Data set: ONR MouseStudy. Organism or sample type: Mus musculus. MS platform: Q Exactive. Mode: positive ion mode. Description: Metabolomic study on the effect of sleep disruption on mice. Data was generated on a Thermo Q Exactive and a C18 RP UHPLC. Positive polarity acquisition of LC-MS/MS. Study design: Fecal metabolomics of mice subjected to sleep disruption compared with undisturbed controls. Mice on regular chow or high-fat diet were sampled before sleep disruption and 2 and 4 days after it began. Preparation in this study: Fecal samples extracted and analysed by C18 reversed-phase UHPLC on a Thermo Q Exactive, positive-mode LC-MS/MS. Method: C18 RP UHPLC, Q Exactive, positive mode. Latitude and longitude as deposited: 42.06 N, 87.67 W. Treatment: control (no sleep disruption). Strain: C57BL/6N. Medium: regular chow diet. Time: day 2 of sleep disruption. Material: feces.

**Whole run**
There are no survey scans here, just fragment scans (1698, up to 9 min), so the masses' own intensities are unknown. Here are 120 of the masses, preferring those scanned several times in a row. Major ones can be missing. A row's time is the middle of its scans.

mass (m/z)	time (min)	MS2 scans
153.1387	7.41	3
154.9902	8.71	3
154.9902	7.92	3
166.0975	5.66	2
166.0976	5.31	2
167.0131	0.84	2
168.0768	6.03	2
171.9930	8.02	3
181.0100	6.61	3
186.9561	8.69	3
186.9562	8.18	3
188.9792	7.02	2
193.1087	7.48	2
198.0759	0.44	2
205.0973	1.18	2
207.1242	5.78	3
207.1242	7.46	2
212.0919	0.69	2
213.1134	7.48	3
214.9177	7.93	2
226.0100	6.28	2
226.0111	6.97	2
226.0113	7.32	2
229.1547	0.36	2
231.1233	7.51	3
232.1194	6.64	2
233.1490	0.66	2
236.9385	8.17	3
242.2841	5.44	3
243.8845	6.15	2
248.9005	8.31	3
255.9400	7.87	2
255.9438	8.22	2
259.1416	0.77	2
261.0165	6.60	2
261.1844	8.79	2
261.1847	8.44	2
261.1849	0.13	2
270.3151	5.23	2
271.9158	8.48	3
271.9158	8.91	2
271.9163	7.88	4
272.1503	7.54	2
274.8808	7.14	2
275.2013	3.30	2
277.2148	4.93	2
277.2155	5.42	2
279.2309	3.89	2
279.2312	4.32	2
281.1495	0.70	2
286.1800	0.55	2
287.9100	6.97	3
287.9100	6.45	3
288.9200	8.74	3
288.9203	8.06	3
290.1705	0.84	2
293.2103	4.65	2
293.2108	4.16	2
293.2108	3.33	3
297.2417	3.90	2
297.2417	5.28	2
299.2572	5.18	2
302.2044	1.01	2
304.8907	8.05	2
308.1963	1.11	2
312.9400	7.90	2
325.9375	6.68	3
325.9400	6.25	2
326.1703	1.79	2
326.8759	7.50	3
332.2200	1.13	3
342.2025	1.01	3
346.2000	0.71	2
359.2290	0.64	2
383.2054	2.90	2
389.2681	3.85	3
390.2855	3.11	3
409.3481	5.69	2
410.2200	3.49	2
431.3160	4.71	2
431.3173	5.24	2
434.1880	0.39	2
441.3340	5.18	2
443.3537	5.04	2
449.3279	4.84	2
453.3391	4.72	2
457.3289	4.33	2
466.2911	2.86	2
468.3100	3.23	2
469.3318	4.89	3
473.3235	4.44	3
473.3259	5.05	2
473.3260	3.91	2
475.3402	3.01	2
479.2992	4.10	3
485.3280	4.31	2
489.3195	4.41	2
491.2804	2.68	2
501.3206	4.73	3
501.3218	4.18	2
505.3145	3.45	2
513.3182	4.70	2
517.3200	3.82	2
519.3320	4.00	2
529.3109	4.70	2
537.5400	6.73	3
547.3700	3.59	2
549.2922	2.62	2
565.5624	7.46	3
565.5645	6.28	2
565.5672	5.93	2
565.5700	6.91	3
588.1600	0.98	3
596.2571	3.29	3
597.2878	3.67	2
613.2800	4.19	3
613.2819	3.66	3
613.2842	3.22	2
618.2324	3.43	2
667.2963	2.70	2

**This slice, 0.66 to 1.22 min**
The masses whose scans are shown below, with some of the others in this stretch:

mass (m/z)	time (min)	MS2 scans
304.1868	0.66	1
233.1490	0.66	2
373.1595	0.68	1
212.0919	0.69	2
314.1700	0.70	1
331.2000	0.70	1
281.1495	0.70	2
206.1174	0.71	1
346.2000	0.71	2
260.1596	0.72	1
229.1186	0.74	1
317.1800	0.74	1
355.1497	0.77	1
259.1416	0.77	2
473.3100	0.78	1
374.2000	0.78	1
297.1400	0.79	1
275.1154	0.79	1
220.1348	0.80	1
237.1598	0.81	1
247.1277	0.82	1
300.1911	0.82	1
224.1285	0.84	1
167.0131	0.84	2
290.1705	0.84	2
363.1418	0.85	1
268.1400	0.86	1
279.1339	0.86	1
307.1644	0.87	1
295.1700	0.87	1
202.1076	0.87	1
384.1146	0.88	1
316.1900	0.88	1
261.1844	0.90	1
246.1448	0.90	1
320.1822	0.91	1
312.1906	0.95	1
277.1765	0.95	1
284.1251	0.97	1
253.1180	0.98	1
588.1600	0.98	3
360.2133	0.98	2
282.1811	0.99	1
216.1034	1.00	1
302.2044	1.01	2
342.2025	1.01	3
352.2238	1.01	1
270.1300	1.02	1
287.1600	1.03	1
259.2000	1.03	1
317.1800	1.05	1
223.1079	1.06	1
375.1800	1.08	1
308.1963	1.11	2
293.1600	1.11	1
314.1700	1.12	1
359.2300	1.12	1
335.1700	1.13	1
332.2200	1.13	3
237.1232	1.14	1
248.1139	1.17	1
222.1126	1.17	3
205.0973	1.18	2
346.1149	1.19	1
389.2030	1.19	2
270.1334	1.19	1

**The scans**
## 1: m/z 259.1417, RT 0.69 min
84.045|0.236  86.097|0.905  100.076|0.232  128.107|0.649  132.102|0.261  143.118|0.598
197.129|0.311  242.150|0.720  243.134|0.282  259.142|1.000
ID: C13H20N2NaO2+; most likely C13H20N2O2 as [M+Na]+. No structure assigned. This ion alone may not settle the call. Estimated probability 0.78.

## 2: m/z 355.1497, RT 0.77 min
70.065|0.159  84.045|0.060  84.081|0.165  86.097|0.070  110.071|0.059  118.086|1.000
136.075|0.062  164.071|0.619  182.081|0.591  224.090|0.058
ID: C16H23N2O7+; most likely C16H22N2O7 as [M+H]+. No structure assigned. A better scan would help confirm this. Estimated probability 0.76.

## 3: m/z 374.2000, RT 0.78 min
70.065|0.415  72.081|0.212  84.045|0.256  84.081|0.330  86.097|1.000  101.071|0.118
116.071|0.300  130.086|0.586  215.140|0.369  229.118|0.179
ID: Low-mass fragments fit 116.071 C5H10NO2+, 86.097 C5H12N+, 84.081 C5H10N+, 84.045 C4H6NO+, 70.065 C4H8N+. Commonly read as 86.097 (leucine or isoleucine immonium), 84.081 (lysine or pipecolate immonium), 84.045 (glutamate or glutamine fragment), though other structures fit.

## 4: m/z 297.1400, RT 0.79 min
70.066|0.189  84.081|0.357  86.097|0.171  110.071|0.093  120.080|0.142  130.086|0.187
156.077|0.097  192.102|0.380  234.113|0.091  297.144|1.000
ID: Low-mass fragments fit 86.097 C5H12N+, 84.081 C5H10N+, 70.066 C4H8N+. Commonly read as 86.097 (leucine or isoleucine immonium), 84.081 (lysine or pipecolate immonium), 70.066 (proline immonium), though other structures fit.

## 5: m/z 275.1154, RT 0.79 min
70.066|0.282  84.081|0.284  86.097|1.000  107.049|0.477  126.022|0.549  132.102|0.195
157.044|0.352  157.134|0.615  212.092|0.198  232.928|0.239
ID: Elutes with scan 1, and the two masses fit one molecule, C13H20N2O2, as [M+Na]+ there and [M+K]+ here. Going by this scan only: Candidate ion formulas, none certain: C11H20N2O4P+, score 0.11. Low-mass fragments fit 86.097 C5H12N+, 84.081 C5H10N+, 70.066 C4H8N+. Commonly read as 86.097 (leucine or isoleucine immonium), 84.081 (lysine or pipecolate immonium), 70.066 (proline immonium), though other structures fit.

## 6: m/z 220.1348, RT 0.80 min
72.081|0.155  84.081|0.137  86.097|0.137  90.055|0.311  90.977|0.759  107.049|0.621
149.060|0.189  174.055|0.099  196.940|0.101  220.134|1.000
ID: Low-mass fragments fit 90.055 C3H8NO2+, 86.097 C5H12N+, 84.081 C5H10N+, 72.081 C4H10N+. Commonly read as 86.097 (leucine or isoleucine immonium), 84.081 (lysine or pipecolate immonium), though other structures fit.

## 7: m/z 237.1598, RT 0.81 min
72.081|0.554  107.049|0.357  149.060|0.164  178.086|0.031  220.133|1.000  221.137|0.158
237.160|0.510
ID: Elutes with scan 1, and the two masses fit one molecule, C13H20N2O2, as [M+Na]+ there and [M+H]+ here. The ion is then C13H21N2O2+.

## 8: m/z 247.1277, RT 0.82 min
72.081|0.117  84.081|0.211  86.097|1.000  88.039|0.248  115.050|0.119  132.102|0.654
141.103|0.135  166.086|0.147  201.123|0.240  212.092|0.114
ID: The precursor loses CH2O2 (formic acid (or H2O + CO)) to 201.123. Marker ions: 86.097 leucine/isoleucine immonium. Neutral formula C10H18N2O5 ([M+H]+); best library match aspartylleucine, SMILES C(C)(C)CC(NC(=O)C(N)CC(=O)O)C(=O)O. Isomers are not excluded. Class: Organic acids and derivatives / Carboxylic acids and derivatives.

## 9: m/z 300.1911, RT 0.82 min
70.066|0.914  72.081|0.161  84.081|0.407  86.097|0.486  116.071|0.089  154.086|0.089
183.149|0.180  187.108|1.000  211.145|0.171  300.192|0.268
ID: Fragments: 187.108 C8H15N2O3+, 70.066 C4H8N+. C14H26N3O4+; most likely C14H25N3O4 as [M+H]+. No structure assigned. Estimated probability 0.98.
Structure candidates for C14H25N3O4 [M+H]+, most likely first: Ile-Pro-Ala, CCC(C)C(N)C(=O)N1CCCC1C(=O)NC(C)C(=O)O, p=16% | Leu-Pro-Ala, CC(C)CC(N)C(=O)N1CCCC1C(=O)NC(C)C(=O)O, p=11% | something else, p=73%

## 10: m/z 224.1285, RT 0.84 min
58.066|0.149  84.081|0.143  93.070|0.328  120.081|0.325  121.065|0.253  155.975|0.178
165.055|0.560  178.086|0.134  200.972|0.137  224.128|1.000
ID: Assigned ions: 165.055 C9H9O3+, 121.065 C8H9O+, 120.081 C8H10N+, 93.070 C7H9+, 84.081 C5H10N+, 58.066 C3H8N+. Ion formula probably C12H18NO3+. Estimated probability 0.52.

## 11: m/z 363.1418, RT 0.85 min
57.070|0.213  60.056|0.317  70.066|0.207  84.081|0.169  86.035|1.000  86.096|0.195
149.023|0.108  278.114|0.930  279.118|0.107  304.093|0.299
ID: Low-mass fragments fit 86.096 C5H12N+, 84.081 C5H10N+, 70.066 C4H8N+, 57.070 C4H9+. Commonly read as 86.096 (leucine or isoleucine immonium), 84.081 (lysine or pipecolate immonium), 70.066 (proline immonium), though other structures fit.

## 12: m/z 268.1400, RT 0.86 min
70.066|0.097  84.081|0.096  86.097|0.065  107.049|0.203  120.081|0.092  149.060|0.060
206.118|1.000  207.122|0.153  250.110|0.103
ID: Low-mass fragments fit 120.081 C8H10N+, 86.097 C5H12N+, 84.081 C5H10N+, 70.066 C4H8N+.

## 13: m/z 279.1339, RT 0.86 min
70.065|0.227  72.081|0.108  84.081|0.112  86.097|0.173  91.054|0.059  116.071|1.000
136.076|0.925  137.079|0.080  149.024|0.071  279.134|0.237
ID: Characteristic ions: 136.076 tyrosine immonium, 70.065 pyrrolinium (proline/pyrrolidine immonium). C14H18N2O4, seen as [M+H]+. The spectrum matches tyrosyl-proline, C(N)(Cc1ccc(O)cc1)C(=O)N1CCCC1C(=O)O (MSI level 2). Compound class: Organic acids and derivatives > Carboxylic acids and derivatives.

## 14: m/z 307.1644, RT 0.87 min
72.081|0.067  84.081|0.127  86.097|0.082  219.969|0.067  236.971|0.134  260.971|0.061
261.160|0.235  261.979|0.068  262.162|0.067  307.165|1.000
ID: Ion formula probably C16H23N2O4+. A better scan would help confirm this. Estimated probability 0.72.

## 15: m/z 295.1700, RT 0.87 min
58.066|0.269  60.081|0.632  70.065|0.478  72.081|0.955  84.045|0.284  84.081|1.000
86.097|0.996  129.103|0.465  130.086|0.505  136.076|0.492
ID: Low-mass fragments fit 86.097 C5H12N+, 84.081 C5H10N+, 72.081 C4H10N+, 70.065 C4H8N+, 60.081 C3H10N+. Commonly read as 86.097 (leucine or isoleucine immonium), 84.081 (lysine or pipecolate immonium), 70.065 (proline immonium), though other structures fit.

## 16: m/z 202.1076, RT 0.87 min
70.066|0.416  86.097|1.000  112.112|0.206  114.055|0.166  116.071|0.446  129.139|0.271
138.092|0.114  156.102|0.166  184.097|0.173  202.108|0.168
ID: Peaks explained: 116.071 C5H10NO2+, 86.097 C5H12N+. Composition C9H16NO4+; not identified further. Estimated probability 1.00. Class: Carboxylic acids and derivatives.

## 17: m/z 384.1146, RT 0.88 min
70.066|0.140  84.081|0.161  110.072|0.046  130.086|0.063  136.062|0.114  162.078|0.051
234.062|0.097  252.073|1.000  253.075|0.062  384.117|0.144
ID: Marker ions: 136.062 protonated adenine. [M+H]+ of C14H17N5O8. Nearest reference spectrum S-N6-succinyladenosine, O=C(O)CC(Nc1ncnc2c1ncn2C1OC(CO)C(O)C1O)C(=O)O; the fit is partial, so an isomer is as likely. Belongs to Purine nucleosides.

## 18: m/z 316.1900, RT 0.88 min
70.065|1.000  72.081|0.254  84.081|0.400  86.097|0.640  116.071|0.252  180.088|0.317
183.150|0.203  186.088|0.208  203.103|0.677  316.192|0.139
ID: Low-mass fragments fit 116.071 C5H10NO2+, 86.097 C5H12N+, 84.081 C5H10N+, 72.081 C4H10N+, 70.065 C4H8N+. Commonly read as 86.097 (leucine or isoleucine immonium), 84.081 (lysine or pipecolate immonium), 70.065 (proline immonium), though other structures fit.

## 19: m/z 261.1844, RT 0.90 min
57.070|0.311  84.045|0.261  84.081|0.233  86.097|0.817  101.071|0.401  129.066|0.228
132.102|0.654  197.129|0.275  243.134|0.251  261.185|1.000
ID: Low-mass fragments fit 86.097 C5H12N+, 84.081 C5H10N+, 57.070 C4H9+. Commonly read as 86.097 (leucine or isoleucine immonium), 84.081 (lysine or pipecolate immonium), though other structures fit.

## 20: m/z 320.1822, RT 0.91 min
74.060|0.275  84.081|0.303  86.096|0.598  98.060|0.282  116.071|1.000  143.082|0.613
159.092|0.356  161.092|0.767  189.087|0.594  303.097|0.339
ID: Peaks explained: 161.092 C6H13N2O3+, 116.071 C5H10NO2+. C13H26N3O6+; most likely C13H25N3O6 as [M+H]+. No structure assigned. Estimated probability 0.95.
Structure candidates for C13H25N3O6 [M+H]+, most likely first: Ser-Thr-Ile, CCC(C)C(NC(=O)C(NC(=O)C(N)CO)C(C)O)C(=O)O, p=7% | Ser-Thr-Leu, CC(C)CC(NC(=O)C(NC(=O)C(N)CO)C(C)O)C(=O)O, p=5% | something else, p=88%

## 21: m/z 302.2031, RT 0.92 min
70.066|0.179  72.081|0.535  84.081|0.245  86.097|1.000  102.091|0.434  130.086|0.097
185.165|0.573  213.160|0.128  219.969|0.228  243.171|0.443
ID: Low-mass fragments fit 86.097 C5H12N+, 84.081 C5H10N+, 72.081 C4H10N+, 70.066 C4H8N+. Commonly read as 86.097 (leucine or isoleucine immonium), 84.081 (lysine or pipecolate immonium), 70.066 (proline immonium), though other structures fit.

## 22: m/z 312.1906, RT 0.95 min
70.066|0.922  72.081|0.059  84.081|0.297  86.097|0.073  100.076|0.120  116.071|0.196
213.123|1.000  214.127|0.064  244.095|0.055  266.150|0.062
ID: Assigned ions: 213.123 C10H17N2O3+, 116.071 C5H10NO2+, 100.076 C5H10NO+, 86.097 C5H12N+, 84.081 C5H10N+, 70.066 C4H8N+. [M+H]+ of C15H25N3O4; a weak lead is Val-pro-pro, CC(C)C(N)C(=O)N1CCCC1C(=O)N1CCCC1C(=O)O or something close to it. Estimated probability 0.66.

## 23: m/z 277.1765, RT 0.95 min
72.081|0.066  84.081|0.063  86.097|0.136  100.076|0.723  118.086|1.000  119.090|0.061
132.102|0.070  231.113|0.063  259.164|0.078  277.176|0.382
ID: Fragment formulas: 118.086 C5H12NO2+, 100.076 C5H10NO+, 86.097 C5H12N+. C12H25N2O5+; most likely C12H24N2O5 as [M+H]+. No structure assigned. Estimated probability 0.98. Class: Carboxylic acids and derivatives.

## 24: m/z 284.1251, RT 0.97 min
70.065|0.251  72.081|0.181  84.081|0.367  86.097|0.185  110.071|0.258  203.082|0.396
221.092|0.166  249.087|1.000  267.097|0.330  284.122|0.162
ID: Assigned product ions: 249.087 C12H13N2O4+, 203.082 C11H11N2O2+, 84.081 C5H10N+. Composition C12H18N3O5+; not identified further. Estimated probability 0.99.

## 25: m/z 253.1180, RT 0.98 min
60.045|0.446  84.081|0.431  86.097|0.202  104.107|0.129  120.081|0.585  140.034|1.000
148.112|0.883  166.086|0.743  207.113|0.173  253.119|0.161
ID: Assigned ions: 148.112 C10H14N+, 140.034 C6H6NO3+. [M+H]+ of C12H16N2O4; a weak lead is Ser-phe, NC(CO)C(=O)NC(Cc1ccccc1)C(=O)O or something close to it. Estimated probability 0.61. Class: Carboxylic acids and derivatives.

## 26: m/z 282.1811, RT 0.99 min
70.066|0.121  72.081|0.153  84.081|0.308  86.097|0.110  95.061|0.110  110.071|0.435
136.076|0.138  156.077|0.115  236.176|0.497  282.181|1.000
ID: Assigned ions: 236.176 C13H22N3O+, 110.071 C5H8N3+, 84.081 C5H10N+. [M+H]+ of C14H23N3O3; probably 3-(1H-imidazol-5-yl)-2-(octanoylamino)propanoic acid, CCCCCCCC(=O)NC(Cc1cnc[nH]1)C(=O)O or a near isomer. Estimated probability 0.77. Class: Carboxylic acids and derivatives.
Structure candidates for C14H23N3O3 [M+H]+, most likely first: 3-(1H-imidazol-5-yl)-2-(octanoylamino)propanoic acid, CCCCCCCC(=O)NC(Cc1cnc[nH]1)C(=O)O, p=21% | something else, p=79%

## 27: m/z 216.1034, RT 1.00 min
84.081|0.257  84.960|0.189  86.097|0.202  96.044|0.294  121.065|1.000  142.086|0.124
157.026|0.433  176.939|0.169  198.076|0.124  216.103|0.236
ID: Ion formula probably C13H14NO2+. A better scan would help confirm this. Estimated probability 0.82.

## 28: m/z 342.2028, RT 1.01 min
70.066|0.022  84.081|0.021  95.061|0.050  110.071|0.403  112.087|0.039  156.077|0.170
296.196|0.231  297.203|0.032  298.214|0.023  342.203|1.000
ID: Assigned product ions: 296.196 C15H26N3O3+, 110.071 C5H8N3+. Level 3: related to the [M+H]+ ion of a known compound, CCCCCCCCC(=O)NC(Cc1c[nH]cn1)C(=O)O, with +CH2O2 (+46.0055 Da). Ion C16H28N3O5+, neutral C16H27N3O5. The link is tentative.

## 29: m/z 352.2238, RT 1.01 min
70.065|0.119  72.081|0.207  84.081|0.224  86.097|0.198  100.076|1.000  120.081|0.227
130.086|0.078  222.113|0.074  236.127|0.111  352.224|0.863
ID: C18H30N3O4+; most likely C18H29N3O4 as [M+H]+. No structure assigned. A better scan would help confirm this. Estimated probability 0.75.
Structure candidates for C18H29N3O4 [M+H]+, most likely first: CC(=O)NCCCNCCCCNC(=O)CCc1ccc(O)c(O)c1 (in silico), p=14% | something else, p=86%

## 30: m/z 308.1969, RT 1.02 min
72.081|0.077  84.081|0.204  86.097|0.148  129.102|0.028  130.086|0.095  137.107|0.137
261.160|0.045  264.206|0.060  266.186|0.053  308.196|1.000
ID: Peaks explained: 264.206 C15H26N3O+, 137.107 C8H13N2+, 130.086 C6H12NO2+, 86.097 C5H12N+, 84.081 C5H10N+, 72.081 C4H10N+. Composition C16H26N3O3+; not identified further. Estimated probability 1.00. Class: Carboxylic acids and derivatives.
Structure candidates for C16H25N3O3 [M+H]+, most likely first: CC(=O)NC(CCCCn1c(C)nc2c1CCCC2)C(=O)O (in silico), p=9% | CC(=O)NC(CCCCn1ccnc1C1CCCC1)C(=O)O (in silico), p=4% | something else, p=87%

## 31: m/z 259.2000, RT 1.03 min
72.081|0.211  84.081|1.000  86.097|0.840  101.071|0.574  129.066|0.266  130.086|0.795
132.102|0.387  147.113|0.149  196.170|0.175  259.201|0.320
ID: Fragments: 130.086 C6H12NO2+, 86.097 C5H12N+, 84.081 C5H10N+. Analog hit: isoleucyl-lysine | CCC(C)C(N)C(=O)NC(CCCCN)C(=O)O | [M+H]+ | delta -0.9952 | +CH -N. Formula C13H26N2O3, [M+H]+. The link is tentative.

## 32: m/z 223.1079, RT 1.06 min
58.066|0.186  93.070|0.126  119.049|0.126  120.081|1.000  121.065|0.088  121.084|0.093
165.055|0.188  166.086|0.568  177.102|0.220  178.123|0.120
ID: Assigned ions: 177.102 C10H13N2O+, 166.086 C9H12NO2+, 165.055 C9H9O3+, 120.081 C8H10N+, 93.070 C7H9+, 58.066 C3H8N+. C11H15N2O3+; most likely C11H14N2O3 as [M+H]+. No structure assigned. Estimated probability 0.77.
Structure candidates for C11H14N2O3 [M+H]+, most likely first: Glycyl-phenylalanine, NCC(=O)NC(Cc1ccccc1)C(=O)O, p=11% | something else, p=89%

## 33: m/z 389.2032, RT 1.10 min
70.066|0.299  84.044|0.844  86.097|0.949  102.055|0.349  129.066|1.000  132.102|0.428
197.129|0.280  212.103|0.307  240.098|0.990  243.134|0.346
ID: Assigned product ions: 240.098 C10H14N3O4+, 132.102 C6H14NO2+, 129.066 C5H9N2O2+, 102.055 C4H8NO2+, 86.097 C5H12N+, 84.044 C4H6NO+. C16H29N4O7+; most likely C16H28N4O7 as [M+H]+. No structure assigned. Estimated probability 0.94.
Structure candidates for C16H28N4O7 [M+H]+, most likely first: Gln-Glu-Ile, CCC(C)C(NC(=O)C(CCC(=O)O)NC(=O)C(N)CCC(N)=O)C(=O)O, p=6% | Glu-Gln-Ile, CCC(C)C(NC(=O)C(CCC(N)=O)NC(=O)C(N)CCC(=O)O)C(=O)O, p=4% | something else, p=90%

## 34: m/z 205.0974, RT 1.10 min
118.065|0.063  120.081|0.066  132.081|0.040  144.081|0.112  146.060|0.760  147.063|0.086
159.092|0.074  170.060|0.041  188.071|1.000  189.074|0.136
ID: Fragment formulas: 188.071 C11H10NO2+, 146.060 C9H8NO+. [M+H]+, C11H12N2O2, NC(Cc1c[nH]c2ccccc12)C(=O)O, Tryptophan [level 2] Ambiguous: O=C(O)CNCc1c[nH]c2ccccc12 fits too. Class: Organoheterocyclic compounds / Indoles and derivatives.

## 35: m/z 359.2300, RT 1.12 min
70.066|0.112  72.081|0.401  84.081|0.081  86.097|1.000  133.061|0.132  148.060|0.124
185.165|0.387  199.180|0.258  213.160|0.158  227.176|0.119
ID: Assigned product ions: 213.160 C11H21N2O2+, 199.180 C11H23N2O+, 185.165 C10H21N2O+, 133.061 C4H9N2O3+, 86.097 C5H12N+, 72.081 C4H10N+. C16H31N4O5+; most likely C16H30N4O5 as [M+H]+. No structure assigned. Estimated probability 0.96. Class: Polypeptides.

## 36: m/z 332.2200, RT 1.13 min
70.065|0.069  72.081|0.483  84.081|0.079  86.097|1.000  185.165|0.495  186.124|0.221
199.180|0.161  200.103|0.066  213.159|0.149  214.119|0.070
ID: Assigned ions: 213.159 C11H21N2O2+, 199.180 C11H23N2O+, 186.124 C8H16N3O2+, 185.165 C10H21N2O+, 86.097 C5H12N+, 72.081 C4H10N+. C15H30N3O5+; most likely C15H29N3O5 as [M+H]+. No structure assigned. Estimated probability 0.96.
Structure candidates for C15H29N3O5 [M+H]+, most likely first: Leu-Val-Thr, CC(C)CC(N)C(=O)NC(C(=O)NC(C(=O)O)C(C)O)C(C)C, p=9% | Ile-Val-Thr, CCC(C)C(N)C(=O)NC(C(=O)NC(C(=O)O)C(C)O)C(C)C, p=3% | something else, p=88%

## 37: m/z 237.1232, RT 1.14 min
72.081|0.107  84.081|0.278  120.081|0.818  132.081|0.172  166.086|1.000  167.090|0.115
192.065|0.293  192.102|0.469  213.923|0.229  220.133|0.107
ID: Fragments: 166.086 C9H12NO2+, 120.081 C8H10N+. Composition C12H17N2O3+; not identified further. Estimated probability 1.00. Class: Carboxylic acids and derivatives.
Structure candidates for C12H16N2O3 [M+H]+, most likely first: Ala-phe, CC(N)C(=O)NC(Cc1ccccc1)C(=O)O, p=29% | 2-(ethylcarbamoylamino)-3-phenylpropanoic acid, CCNC(=O)NC(Cc1ccccc1)C(=O)O, p=8% | beta-Ala-Phe, NCCC(=O)NC(Cc1ccccc1)C(=O)O, p=3% | something else, p=60%

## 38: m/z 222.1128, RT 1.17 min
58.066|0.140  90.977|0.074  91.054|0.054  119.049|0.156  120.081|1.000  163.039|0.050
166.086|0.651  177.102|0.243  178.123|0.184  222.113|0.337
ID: Diagnostic: 120.081 phenylalanine immonium. [M+H]+ of C12H15NO3; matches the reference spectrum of CCC(=O)NC(Cc1ccccc1)C(=O)O.

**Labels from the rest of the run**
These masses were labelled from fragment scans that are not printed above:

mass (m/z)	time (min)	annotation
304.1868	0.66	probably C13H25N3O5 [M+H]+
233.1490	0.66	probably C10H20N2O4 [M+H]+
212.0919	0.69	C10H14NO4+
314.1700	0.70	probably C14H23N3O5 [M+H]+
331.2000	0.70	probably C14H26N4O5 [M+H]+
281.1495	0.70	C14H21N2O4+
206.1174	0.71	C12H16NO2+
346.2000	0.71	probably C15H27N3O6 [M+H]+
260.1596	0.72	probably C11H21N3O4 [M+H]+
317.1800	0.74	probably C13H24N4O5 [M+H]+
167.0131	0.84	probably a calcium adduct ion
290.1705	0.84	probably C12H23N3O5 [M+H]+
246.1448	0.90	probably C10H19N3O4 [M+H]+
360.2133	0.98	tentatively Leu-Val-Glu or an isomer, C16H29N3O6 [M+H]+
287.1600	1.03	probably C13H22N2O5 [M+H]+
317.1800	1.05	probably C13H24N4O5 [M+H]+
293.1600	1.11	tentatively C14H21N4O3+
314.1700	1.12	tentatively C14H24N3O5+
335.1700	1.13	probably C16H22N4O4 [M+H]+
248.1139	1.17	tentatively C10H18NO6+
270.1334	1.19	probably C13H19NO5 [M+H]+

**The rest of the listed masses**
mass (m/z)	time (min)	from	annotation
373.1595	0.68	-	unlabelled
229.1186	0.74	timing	probably [M+H-H2O]+ of the molecule that gives 247.1277 (putatively aspartylleucine or an isomer)
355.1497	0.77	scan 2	probably C16H22N2O7 [M+H]+
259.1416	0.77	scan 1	probably C13H20N2O2 [M+Na]+
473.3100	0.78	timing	probably [2M+H]+ of the molecule that gives 259.1416 (C13H20N2O2)
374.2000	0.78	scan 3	unlabelled
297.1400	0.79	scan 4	unlabelled
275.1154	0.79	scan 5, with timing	probably [M+K]+ of the molecule that gives 259.1416 (C13H20N2O2)
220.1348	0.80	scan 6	unlabelled
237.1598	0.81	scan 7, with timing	probably [M+H]+ of the molecule that gives 259.1416 (C13H20N2O2)
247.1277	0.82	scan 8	putatively aspartylleucine or an isomer, C10H18N2O5 [M+H]+
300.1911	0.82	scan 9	probably C14H25N3O4 [M+H]+
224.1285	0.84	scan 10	tentatively C12H18NO3+
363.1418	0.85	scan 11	unlabelled
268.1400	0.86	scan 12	unlabelled
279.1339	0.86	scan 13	putatively tyrosyl-proline, C14H18N2O4 [M+H]+
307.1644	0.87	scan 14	tentatively C16H23N2O4+
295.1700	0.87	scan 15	unlabelled
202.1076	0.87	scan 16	C9H16NO4+
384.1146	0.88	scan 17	tentatively S-N6-succinyladenosine or an isomer, C14H17N5O8 [M+H]+
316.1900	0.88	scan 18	unlabelled
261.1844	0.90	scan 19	unlabelled
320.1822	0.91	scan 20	probably C13H25N3O6 [M+H]+
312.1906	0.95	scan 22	tentatively Val-pro-pro or an isomer, C15H25N3O4 [M+H]+
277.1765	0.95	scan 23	probably C12H24N2O5 [M+H]+
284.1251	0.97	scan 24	C12H18N3O5+
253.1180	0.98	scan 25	tentatively Ser-phe or an isomer, C12H16N2O4 [M+H]+
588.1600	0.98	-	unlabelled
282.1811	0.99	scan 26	likely 3-(1H-imidazol-5-yl)-2-(octanoylamino)propanoic acid or an isomer, C14H23N3O3 [M+H]+
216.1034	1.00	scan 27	tentatively C13H14NO2+
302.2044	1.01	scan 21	unlabelled
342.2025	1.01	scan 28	probably C16H27N3O5 [M+H]+
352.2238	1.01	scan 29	probably C18H29N3O4 [M+H]+
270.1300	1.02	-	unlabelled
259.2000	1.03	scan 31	probably C13H26N2O3 [M+H]+
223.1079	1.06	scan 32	probably C11H14N2O3 [M+H]+
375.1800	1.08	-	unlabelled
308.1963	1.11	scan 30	C16H26N3O3+
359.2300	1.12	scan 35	probably C16H30N4O5 [M+H]+
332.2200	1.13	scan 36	probably C15H29N3O5 [M+H]+
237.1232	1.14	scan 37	C12H17N2O3+
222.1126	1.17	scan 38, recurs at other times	putatively CCC(=O)NC(Cc1ccccc1)C(=O)O, C12H15NO3 [M+H]+ (perhaps background, or a peak's tail)
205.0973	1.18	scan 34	putatively Tryptophan or an isomer, C11H12N2O2 [M+H]+
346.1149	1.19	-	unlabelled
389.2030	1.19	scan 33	probably C16H28N4O7 [M+H]+

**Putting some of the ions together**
- At 0.77 min, 4 masses probably come from one molecule, C13H20N2O2: 259.1416 [M+Na]+, 237.1598 [M+H]+, 275.1154 [M+K]+ and 473.3100 [2M+H]+.
- At 0.82 min, 2 masses probably come from one molecule, putatively aspartylleucine or an isomer (C10H18N2O5): 247.1277 [M+H]+ and 229.1186 [M+H-H2O]+.